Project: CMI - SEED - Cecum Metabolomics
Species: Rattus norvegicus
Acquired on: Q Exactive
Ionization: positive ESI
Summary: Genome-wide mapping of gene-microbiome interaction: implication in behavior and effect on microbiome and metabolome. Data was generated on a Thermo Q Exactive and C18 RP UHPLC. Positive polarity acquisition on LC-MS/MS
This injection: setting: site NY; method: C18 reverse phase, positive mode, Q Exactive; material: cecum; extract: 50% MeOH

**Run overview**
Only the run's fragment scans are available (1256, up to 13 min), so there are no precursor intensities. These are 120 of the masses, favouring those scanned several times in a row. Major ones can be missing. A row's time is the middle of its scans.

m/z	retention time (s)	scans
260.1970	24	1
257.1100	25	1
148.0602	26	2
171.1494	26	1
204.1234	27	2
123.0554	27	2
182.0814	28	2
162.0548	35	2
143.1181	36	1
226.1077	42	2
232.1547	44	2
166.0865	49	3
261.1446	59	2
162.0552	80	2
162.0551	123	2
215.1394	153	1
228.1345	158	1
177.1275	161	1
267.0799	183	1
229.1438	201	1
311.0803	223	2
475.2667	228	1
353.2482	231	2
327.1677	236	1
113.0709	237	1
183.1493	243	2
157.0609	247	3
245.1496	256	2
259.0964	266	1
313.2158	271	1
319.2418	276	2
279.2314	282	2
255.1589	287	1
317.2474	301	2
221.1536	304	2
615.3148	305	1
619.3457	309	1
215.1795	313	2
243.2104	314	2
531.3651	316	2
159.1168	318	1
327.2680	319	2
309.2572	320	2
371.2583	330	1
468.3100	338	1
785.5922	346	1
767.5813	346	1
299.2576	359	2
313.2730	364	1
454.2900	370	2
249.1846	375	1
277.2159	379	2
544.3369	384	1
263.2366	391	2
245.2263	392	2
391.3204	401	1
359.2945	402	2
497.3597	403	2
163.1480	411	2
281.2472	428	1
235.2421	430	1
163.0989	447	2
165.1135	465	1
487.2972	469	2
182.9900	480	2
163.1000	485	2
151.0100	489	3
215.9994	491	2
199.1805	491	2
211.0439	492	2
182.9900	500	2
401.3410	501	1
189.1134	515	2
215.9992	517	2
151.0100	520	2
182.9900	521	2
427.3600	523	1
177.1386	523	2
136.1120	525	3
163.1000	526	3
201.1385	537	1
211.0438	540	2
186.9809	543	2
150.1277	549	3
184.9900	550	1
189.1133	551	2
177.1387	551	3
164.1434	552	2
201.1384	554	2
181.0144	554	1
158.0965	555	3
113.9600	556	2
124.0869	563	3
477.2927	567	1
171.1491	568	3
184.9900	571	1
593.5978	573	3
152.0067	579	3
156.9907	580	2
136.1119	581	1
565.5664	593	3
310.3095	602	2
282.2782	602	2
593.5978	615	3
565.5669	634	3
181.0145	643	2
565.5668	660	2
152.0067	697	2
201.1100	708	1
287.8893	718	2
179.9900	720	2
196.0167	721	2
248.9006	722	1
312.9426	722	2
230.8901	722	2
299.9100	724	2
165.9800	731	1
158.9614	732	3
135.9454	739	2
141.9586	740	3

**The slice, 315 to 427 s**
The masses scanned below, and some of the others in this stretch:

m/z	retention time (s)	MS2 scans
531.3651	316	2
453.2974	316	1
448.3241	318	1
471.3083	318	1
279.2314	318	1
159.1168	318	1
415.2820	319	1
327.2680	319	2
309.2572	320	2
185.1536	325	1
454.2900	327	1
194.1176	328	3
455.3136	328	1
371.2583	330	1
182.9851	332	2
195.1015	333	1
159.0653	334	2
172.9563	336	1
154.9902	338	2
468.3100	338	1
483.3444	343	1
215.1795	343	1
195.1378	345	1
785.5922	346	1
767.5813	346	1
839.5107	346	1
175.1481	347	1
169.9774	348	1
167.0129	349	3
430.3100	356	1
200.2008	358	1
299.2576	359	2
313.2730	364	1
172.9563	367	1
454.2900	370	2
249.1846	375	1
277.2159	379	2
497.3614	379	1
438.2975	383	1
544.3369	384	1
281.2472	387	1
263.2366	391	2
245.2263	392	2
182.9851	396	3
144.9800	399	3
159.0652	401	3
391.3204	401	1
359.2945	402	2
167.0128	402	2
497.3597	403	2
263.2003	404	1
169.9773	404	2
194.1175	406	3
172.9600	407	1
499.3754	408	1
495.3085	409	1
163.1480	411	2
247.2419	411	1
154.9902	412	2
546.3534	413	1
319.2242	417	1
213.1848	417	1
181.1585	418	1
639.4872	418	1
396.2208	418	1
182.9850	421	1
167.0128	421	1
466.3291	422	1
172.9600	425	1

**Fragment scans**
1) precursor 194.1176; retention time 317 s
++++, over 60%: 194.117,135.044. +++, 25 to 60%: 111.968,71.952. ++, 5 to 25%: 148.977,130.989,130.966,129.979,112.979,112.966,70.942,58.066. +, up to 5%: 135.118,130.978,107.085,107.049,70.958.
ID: Ion C11H16NO2+, likely [M]+ of C11H16NO2; structure open.

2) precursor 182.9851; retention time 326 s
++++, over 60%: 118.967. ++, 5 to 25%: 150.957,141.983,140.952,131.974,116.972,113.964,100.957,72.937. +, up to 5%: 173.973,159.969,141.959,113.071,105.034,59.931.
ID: Likely inorganic or metal-containing ion.

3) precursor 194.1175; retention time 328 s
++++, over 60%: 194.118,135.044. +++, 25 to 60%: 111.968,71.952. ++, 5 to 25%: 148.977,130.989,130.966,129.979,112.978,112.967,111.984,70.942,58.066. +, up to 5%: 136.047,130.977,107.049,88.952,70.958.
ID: Ion C11H16NO2+, likely [M]+ of C11H16NO2; structure open.

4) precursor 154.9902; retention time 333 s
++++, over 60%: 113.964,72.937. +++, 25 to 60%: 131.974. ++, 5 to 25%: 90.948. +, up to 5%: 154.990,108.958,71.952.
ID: Likely inorganic or metal-containing ion.

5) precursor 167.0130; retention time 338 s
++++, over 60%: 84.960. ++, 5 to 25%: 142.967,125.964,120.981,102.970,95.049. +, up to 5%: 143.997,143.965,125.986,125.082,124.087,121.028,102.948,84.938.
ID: Likely inorganic or metal-containing ion.

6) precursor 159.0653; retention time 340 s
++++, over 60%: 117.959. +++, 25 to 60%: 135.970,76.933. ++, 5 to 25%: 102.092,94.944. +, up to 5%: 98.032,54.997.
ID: Likely inorganic or metal-containing ion.

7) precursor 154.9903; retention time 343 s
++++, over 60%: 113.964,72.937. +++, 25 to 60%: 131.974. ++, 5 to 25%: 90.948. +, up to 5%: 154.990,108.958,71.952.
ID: Likely inorganic or metal-containing ion.

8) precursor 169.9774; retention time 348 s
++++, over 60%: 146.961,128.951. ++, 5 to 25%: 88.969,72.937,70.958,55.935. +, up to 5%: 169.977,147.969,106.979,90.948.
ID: Likely inorganic or metal-containing ion.

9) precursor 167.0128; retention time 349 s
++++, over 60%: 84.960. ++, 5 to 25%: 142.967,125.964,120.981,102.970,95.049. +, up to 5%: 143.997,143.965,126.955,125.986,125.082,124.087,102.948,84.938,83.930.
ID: Likely inorganic or metal-containing ion.

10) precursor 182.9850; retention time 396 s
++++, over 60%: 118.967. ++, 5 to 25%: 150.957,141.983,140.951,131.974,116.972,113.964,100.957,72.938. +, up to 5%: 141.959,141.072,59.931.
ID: Likely inorganic or metal-containing ion.

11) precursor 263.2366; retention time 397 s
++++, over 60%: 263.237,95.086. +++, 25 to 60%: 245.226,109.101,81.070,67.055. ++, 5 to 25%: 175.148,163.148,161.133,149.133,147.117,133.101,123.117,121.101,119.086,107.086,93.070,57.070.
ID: Composition C18H31O+; not identified further.
Annotated peaks:
57.070: C4H9+
67.055: C5H7+ (C13H24O lost)
81.070: C6H9+ (C12H22O lost)
93.070: C7H9+ (C11H22O lost)
95.086: C7H11+ (C11H20O lost)
107.086: C8H11+ (C10H20O lost)
109.101: C8H13+ (C10H18O lost)
119.086: C9H11+ (C9H20O lost)
121.101: C9H13+ (C9H18O lost)
123.117: C9H15+ (C9H16O lost)
133.101: C10H13+ (C8H18O lost)
147.117: C11H15+ (C7H16O lost)
149.133: C11H17+ (C7H14O lost)
161.133: C12H17+ (C6H14O lost)
163.148: C12H19+ (C6H12O lost)
175.148: C13H19+ (C5H12O lost)
245.226: C18H29+ (H2O lost)
263.237: C18H31O+ precursor

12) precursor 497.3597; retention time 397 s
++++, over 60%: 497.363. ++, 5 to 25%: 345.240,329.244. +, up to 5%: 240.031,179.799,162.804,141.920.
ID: Tentative composition C30H50NaO4+.
Candidates for C30H50O4 [M+Na]+, with the chance of each:
11% Bryodulcosigenin, CC(CCC(O)C(C)(C)O)C1CCC2(C)C3CC=C4C(CCC(O)C4(C)C)C3(C)C(=O)CC12C
89% not listed
Annotated peaks:
329.244: C20H34NaO2+ (C10H16O2 lost)
345.240: C20H34NaO3+ (C10H16O lost)
497.363: C30H50NaO4+ precursor

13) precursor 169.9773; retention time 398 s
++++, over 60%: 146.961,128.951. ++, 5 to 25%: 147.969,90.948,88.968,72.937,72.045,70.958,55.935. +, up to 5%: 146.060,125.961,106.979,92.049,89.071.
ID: Likely inorganic or metal-containing ion.

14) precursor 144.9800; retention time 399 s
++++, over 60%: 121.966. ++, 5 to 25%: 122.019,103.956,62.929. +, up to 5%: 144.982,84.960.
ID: Likely inorganic or metal-containing ion.

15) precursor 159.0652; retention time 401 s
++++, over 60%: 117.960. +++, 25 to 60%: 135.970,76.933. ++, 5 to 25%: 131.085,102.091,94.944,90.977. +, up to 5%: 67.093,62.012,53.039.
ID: Likely inorganic or metal-containing ion.

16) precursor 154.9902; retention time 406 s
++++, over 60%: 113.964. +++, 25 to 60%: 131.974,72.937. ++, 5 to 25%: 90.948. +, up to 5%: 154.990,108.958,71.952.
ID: Likely inorganic or metal-containing ion.

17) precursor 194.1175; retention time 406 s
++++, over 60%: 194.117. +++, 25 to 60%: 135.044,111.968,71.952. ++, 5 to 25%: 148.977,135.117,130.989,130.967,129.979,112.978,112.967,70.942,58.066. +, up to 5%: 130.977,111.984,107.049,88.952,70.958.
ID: Ion C11H16NO2+, likely [M]+ of C11H16NO2; structure open.

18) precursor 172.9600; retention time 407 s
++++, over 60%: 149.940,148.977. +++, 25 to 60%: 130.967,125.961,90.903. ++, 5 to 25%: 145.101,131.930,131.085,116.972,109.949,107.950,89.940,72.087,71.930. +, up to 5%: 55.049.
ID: Likely inorganic or metal-containing ion.

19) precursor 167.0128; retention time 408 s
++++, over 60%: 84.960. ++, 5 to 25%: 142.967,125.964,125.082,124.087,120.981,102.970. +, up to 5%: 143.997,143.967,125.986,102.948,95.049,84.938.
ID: Likely inorganic or metal-containing ion.

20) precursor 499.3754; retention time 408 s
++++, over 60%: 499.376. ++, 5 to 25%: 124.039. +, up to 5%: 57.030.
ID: Tentative composition C30H52NaO4+. This scan alone may not settle the call.

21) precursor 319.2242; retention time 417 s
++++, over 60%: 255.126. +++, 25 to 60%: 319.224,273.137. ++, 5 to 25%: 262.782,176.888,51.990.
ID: Tentative composition C18H32NaO3+. Another ion of the same compound would help confirm this. Some main peaks are unassigned, so the spectrum may be mixed.

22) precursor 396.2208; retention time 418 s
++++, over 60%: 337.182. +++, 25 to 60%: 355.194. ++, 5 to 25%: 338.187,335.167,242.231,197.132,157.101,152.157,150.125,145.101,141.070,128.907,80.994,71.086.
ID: Formula candidates: C21H34NO4S+, score 0.83. If right, neutral C21H33NO4S, [M+H]+. Assuming C21H34NO4S+: fragment formulas: 355.194 C19H31O4S+, 337.182 C19H29O3S+, 335.167 C19H27O3S+, 197.132 C15H17+, 157.101 C12H13+, 145.101 C11H13+, 141.070 C11H9+, 71.086 C5H11+.

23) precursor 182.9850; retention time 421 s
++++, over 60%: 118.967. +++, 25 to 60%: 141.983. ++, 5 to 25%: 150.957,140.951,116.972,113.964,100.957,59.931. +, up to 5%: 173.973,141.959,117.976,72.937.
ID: Likely inorganic or metal-containing ion.

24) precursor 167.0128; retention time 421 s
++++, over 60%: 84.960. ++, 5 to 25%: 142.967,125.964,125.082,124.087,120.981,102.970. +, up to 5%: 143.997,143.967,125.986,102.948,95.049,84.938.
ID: Likely inorganic or metal-containing ion.

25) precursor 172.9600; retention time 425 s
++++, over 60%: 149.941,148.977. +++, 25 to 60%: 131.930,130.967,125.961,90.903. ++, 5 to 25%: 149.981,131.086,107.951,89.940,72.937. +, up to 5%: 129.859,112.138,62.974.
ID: Likely inorganic or metal-containing ion.

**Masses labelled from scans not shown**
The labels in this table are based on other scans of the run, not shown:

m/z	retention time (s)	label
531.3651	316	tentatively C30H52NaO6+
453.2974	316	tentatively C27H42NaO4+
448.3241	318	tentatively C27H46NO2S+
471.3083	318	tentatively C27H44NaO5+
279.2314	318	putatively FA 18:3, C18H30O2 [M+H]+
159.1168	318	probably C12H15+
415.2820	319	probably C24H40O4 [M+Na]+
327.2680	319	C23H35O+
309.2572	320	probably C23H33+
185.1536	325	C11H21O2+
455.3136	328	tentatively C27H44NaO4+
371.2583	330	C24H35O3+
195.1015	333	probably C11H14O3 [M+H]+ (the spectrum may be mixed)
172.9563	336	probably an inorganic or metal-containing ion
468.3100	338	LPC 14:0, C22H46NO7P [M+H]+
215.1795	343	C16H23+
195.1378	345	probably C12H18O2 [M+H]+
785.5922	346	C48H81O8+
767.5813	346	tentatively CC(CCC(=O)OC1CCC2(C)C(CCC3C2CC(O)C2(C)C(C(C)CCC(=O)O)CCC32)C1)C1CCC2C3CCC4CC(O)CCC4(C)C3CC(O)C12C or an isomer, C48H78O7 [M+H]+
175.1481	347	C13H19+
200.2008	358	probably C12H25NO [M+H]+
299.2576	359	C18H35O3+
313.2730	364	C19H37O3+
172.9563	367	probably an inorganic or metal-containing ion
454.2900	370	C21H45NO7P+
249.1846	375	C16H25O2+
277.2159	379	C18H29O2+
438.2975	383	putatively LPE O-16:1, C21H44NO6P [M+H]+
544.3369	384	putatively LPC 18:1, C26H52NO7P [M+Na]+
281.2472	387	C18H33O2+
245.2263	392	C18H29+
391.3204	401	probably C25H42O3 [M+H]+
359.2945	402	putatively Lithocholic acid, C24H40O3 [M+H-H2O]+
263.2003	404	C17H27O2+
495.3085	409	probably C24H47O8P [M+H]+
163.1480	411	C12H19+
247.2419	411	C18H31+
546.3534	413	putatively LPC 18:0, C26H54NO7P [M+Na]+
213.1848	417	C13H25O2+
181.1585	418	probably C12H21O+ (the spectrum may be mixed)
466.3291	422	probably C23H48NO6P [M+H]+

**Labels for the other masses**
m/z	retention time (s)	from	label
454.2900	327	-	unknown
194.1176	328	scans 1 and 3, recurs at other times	probably C11H16NO2 [M]+ (perhaps background, or a peak's tail)
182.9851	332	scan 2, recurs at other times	probably an inorganic or metal-containing ion (perhaps background, or a peak's tail)
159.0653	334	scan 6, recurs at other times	probably an inorganic or metal-containing ion (perhaps background, or a peak's tail)
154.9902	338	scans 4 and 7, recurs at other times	probably an inorganic or metal-containing ion (perhaps background, or a peak's tail)
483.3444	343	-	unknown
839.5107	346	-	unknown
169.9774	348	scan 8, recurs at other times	probably an inorganic or metal-containing ion (perhaps background, or a peak's tail)
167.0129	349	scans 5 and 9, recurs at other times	probably an inorganic or metal-containing ion (perhaps background, or a peak's tail)
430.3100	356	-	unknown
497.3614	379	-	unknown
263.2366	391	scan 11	C18H31O+
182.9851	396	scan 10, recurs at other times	probably an inorganic or metal-containing ion (perhaps background, or a peak's tail)
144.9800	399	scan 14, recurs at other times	probably an inorganic or metal-containing ion (perhaps background, or a peak's tail)
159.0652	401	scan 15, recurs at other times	probably an inorganic or metal-containing ion (perhaps background, or a peak's tail)
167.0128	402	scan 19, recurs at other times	probably an inorganic or metal-containing ion (perhaps background, or a peak's tail)
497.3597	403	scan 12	tentatively C30H50NaO4+
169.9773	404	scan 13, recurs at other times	probably an inorganic or metal-containing ion (perhaps background, or a peak's tail)
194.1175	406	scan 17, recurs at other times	probably C11H16NO2 [M]+ (perhaps background, or a peak's tail)
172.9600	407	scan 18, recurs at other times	probably an inorganic or metal-containing ion (perhaps background, or a peak's tail)
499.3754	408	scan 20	tentatively C30H52NaO4+
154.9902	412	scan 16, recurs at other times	probably an inorganic or metal-containing ion (perhaps background, or a peak's tail)
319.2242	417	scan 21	tentatively C18H32NaO3+ (the spectrum may be mixed)
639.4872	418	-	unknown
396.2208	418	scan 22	unknown
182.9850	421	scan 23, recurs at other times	probably an inorganic or metal-containing ion (perhaps background, or a peak's tail)
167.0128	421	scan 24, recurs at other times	probably an inorganic or metal-containing ion (perhaps background, or a peak's tail)
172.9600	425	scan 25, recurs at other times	probably an inorganic or metal-containing ion (perhaps background, or a peak's tail)